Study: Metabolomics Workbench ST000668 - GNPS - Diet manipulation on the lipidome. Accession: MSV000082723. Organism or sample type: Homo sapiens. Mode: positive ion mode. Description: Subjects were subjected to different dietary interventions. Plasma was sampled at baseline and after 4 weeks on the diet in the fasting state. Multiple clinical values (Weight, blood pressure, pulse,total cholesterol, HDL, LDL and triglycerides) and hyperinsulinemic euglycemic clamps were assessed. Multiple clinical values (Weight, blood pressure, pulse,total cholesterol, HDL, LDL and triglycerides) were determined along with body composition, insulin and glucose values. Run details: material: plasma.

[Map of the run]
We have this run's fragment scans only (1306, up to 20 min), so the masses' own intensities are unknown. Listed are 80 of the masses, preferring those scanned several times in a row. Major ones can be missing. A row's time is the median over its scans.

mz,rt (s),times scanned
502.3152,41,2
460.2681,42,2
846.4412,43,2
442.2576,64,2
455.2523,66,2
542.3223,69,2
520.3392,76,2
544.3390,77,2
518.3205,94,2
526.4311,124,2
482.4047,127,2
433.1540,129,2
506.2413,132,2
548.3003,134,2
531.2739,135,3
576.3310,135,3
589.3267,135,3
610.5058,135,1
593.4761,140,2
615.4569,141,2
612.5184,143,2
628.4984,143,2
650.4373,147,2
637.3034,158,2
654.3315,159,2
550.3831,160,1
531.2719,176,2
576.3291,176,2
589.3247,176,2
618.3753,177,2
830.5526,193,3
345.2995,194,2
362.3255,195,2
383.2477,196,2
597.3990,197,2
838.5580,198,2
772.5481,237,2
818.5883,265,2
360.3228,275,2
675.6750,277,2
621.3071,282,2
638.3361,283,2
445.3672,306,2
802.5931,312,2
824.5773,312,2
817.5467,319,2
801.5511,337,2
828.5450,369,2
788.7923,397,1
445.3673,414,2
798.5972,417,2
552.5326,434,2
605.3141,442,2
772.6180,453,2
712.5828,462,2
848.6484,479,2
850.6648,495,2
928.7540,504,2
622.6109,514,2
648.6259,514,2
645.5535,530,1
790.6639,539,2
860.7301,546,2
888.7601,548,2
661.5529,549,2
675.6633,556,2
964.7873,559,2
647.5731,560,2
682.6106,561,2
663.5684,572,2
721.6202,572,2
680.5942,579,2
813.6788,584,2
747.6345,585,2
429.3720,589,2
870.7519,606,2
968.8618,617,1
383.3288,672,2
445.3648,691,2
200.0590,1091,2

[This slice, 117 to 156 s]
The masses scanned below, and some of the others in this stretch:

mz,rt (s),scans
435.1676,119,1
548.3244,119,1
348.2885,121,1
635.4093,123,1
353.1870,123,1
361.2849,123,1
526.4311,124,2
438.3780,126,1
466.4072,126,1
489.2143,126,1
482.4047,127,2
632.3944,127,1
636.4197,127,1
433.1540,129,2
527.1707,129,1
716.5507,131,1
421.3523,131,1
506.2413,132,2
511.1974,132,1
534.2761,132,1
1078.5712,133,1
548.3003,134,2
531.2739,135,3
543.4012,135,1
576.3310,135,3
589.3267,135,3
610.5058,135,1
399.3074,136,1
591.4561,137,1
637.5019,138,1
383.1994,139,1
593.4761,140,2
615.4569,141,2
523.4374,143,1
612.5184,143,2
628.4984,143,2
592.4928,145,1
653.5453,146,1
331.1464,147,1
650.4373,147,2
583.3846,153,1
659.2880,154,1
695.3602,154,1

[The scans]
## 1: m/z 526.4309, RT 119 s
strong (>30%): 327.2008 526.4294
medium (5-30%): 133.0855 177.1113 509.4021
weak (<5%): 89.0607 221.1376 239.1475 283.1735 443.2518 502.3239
Likely formula C27H56O8 ([M+NH4]+, ion C27H60NO8+). Estimated probability 0.91. Likely class: Organooxygen compounds.
Peaks: 327.2008 C14H31O8+; 509.4021 C27H57O8+ (loss of NH3); 526.4294 C27H60NO8+ precursor

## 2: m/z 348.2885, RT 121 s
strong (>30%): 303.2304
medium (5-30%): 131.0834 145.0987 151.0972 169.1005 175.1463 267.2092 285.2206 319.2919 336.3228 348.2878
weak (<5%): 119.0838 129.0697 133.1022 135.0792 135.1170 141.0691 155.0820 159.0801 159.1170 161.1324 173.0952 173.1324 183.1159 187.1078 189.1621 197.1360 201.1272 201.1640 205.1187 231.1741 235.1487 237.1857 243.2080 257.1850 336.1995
Ion formula C22H38NO2+; adduct and structure open. Estimated probability 0.99.
Peaks: 169.1005 C13H13+; 183.1159 C14H15+; 267.2092 C20H27+; 285.2206 C20H29O+; 303.2304 C20H31O2+ (loss of C2H7N); 348.2878 C22H38NO2+ precursor

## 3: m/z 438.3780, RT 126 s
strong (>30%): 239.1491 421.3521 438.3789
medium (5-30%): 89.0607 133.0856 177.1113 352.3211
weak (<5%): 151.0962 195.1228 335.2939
Likely formula C23H48O6 ([M+NH4]+, ion C23H52NO6+). Estimated probability 0.98. Likely class: Organooxygen compounds.
Ranked candidates for C23H48O6 [M+NH4]+: 0.20 2-[2-[2-[2-(2-tridecoxyethoxy)ethoxy]ethoxy]ethoxy]ethanol, CCCCCCCCCCCCCOCCOCCOCCOCCOCCO; 0.08 CCCCCCCCCCCC(C)OCCOCCOCCOCCOCCO (in silico); 0.03 CC(C)CC(C)CCCC(C)CCOCCOCCOCCOCCOCCO; 0.69 other
Peaks: 239.1491 C10H23O6+; 335.2939 C22H39O2+; 352.3211 C22H42NO2+; 421.3521 C23H49O6+ (loss of NH3); 438.3789 C23H52NO6+ precursor

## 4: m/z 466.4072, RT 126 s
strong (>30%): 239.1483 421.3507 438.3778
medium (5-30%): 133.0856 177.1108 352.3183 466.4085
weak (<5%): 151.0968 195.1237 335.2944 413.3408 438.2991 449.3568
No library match. No confident formula. Mass differences fit C2H4 to 438.3778, C2H7N to 421.3507.

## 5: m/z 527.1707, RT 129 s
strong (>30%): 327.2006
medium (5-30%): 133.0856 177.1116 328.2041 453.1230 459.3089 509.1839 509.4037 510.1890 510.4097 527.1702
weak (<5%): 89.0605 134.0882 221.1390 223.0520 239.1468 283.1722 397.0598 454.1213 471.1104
Best ion formula, uncertain: C23H38KO7P2+. This ion alone may not settle the call. Estimated probability 0.70.
Peaks: 133.0856 C6H13O3+; 177.1116 C8H17O4+; 527.1702 C23H38KO7P2+ precursor

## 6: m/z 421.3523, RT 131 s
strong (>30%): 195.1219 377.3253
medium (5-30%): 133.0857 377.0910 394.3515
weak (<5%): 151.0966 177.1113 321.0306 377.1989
Likely formula C23H48O6 ([M+H]+, ion C23H49O6+). Estimated probability 0.89.
Ranked candidates for C23H48O6 [M+H]+: 0.50 2-[2-[2-[2-(2-tridecoxyethoxy)ethoxy]ethoxy]ethoxy]ethanol, CCCCCCCCCCCCCOCCOCCOCCOCCOCCO; 0.06 CC(C)CCCCCCCCCCOCCOCCOCCOCCOCCO; 0.44 other
Peaks: 151.0966 C6H15O4+; 195.1219 C8H19O5+; 377.3253 C21H45O5+ (loss of C2H4O)

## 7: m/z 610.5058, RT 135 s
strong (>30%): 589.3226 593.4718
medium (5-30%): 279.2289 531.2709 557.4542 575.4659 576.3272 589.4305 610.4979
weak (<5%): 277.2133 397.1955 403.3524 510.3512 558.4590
Best ion formula, uncertain: C36H68NO6+. This scan alone may not settle the call. Some main peaks are unassigned, so the spectrum may be mixed.

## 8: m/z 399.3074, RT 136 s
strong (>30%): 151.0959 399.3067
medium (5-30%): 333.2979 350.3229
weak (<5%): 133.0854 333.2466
Best ion formula, uncertain: C21H44NaO5+. This scan alone may not settle the call. Estimated probability 0.74.
Peaks: 151.0959 C6H15O4+; 333.2979 C19H41O4+ (loss of C2H3NaO); 399.3067 C21H44NaO5+ precursor

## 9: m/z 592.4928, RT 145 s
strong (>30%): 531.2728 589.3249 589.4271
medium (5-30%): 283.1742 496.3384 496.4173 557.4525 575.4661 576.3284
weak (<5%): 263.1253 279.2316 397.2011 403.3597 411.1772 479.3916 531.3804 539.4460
Best ion formula, uncertain: C36H66NO5+. This scan alone may not settle the call. Some main peaks are unassigned, so the spectrum may be mixed.

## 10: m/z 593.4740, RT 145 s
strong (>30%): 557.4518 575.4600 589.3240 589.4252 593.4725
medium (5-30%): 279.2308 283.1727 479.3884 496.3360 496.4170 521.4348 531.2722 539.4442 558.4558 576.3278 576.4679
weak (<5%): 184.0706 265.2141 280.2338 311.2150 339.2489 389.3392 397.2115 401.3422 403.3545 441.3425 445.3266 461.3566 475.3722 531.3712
Best ion formula, uncertain: C36H65O6+. This ion alone may not settle the call.

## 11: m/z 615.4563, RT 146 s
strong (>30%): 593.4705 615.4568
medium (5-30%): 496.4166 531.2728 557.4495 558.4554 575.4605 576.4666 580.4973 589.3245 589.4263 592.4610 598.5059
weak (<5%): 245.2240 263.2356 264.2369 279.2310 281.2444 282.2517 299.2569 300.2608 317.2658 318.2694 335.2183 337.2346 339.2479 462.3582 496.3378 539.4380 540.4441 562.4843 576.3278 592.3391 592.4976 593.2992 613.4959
Best ion formula, uncertain: C36H64NaO6+. This ion alone may not settle the call. Some main peaks are unassigned, so the spectrum may be mixed.

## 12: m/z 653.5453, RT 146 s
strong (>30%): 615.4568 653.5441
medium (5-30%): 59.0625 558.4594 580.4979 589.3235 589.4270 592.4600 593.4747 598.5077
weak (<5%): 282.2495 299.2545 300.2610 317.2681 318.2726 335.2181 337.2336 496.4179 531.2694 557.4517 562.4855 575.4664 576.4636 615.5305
Best ion formula, uncertain: C38H73N2O6+. This ion alone may not settle the call. Some main peaks are unassigned, so the spectrum may be mixed.

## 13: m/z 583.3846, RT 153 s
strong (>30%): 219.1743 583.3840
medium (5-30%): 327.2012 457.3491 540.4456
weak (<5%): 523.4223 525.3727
Best ion formula, uncertain: C33H51N4O5+. Estimated probability 0.57.
Ranked candidates for C33H47N3O5 [M+NH4]+: 0.46 CC(C)(C)c1cc(Cn2c(=O)[nH]c(=O)n(Cc3cc(C(C)(C)C)c(O)c(C(C)(C)C)c3)c2=O)cc(C(C)(C)C)c1O; 0.54 other
Peaks: 219.1743 C15H23O+; 327.2012 C15H27N4O4+; 583.3840 C33H51N4O5+ precursor

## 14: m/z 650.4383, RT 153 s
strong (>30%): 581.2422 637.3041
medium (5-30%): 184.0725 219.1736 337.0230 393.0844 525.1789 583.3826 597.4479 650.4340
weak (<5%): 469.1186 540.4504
Best ion formula, uncertain: C33H65NO9P+. This scan alone may not settle the call. Some main peaks are unassigned, so the spectrum may be mixed.

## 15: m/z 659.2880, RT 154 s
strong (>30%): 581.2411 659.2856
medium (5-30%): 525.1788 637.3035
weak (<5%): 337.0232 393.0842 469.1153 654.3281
Best ion formula, uncertain: C33H50NaO8P2+. Estimated probability 0.66.
Ranked candidates for C33H50O8P2 [M+Na]+: 0.48 CC(C)(C)c1ccc(OP2(=O)OCC3(CO2)COP(=O)(Oc2ccc(C(C)(C)C)cc2C(C)(C)C)OC3)c(C(C)(C)C)c1; 0.52 other

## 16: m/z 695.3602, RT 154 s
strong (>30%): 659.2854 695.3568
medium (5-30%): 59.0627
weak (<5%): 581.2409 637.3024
Best ion formula, uncertain: C35H57N2O8P2+. This ion alone may not settle the call. Some main peaks are unassigned, so the spectrum may be mixed.

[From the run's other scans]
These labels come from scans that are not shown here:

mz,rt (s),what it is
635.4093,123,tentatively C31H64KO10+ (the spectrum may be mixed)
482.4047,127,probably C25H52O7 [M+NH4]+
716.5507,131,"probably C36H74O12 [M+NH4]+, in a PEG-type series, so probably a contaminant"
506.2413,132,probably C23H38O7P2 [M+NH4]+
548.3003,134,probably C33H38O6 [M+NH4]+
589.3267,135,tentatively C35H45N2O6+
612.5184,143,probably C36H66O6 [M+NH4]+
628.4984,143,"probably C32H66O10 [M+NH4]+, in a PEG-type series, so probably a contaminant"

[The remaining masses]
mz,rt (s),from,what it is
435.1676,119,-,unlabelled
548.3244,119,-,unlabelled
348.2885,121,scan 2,C22H38NO2+
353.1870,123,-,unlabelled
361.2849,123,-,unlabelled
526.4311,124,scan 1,probably C27H56O8 [M+NH4]+
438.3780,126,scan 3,probably C23H48O6 [M+NH4]+
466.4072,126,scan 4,unlabelled
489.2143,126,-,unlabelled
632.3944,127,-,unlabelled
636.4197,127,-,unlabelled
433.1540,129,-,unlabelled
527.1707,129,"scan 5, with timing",probably [M+K]+ of the molecule that gives 506.2413 (C23H38O7P2)
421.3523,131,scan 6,probably C23H48O6 [M+H]+
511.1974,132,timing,probably [M+Na]+ of the molecule that gives 506.2413 (C23H38O7P2)
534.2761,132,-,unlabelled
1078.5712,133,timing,probably [2M+NH4]+ of the molecule that gives 548.3003 (C33H38O6)
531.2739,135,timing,probably [M+H]+ of the molecule that gives 548.3003 (C33H38O6)
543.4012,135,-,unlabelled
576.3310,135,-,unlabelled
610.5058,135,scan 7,tentatively C36H68NO6+ (the spectrum may be mixed)
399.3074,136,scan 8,tentatively C21H44NaO5+
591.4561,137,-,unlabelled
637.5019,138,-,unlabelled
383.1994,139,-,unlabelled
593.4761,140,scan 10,tentatively C36H65O6+
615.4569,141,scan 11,tentatively C36H64NaO6+ (the spectrum may be mixed)
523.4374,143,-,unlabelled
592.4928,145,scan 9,tentatively C36H66NO5+ (the spectrum may be mixed)
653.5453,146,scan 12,tentatively C38H73N2O6+ (the spectrum may be mixed)
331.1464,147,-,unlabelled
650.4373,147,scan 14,tentatively C33H65NO9P+ (the spectrum may be mixed)
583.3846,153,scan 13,tentatively C33H51N4O5+
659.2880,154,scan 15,tentatively C33H50NaO8P2+
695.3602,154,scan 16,tentatively C35H57N2O8P2+ (the spectrum may be mixed)

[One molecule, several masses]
- At 132 s, 3 masses probably come from one molecule, C23H38O7P2: 506.2413 [M+NH4]+, 511.1974 [M+Na]+ and 527.1707 [M+K]+.
- At 134 s, 3 masses probably come from one molecule, C33H38O6: 548.3003 [M+NH4]+, 531.2739 [M+H]+ and 1078.5712 [2M+NH4]+.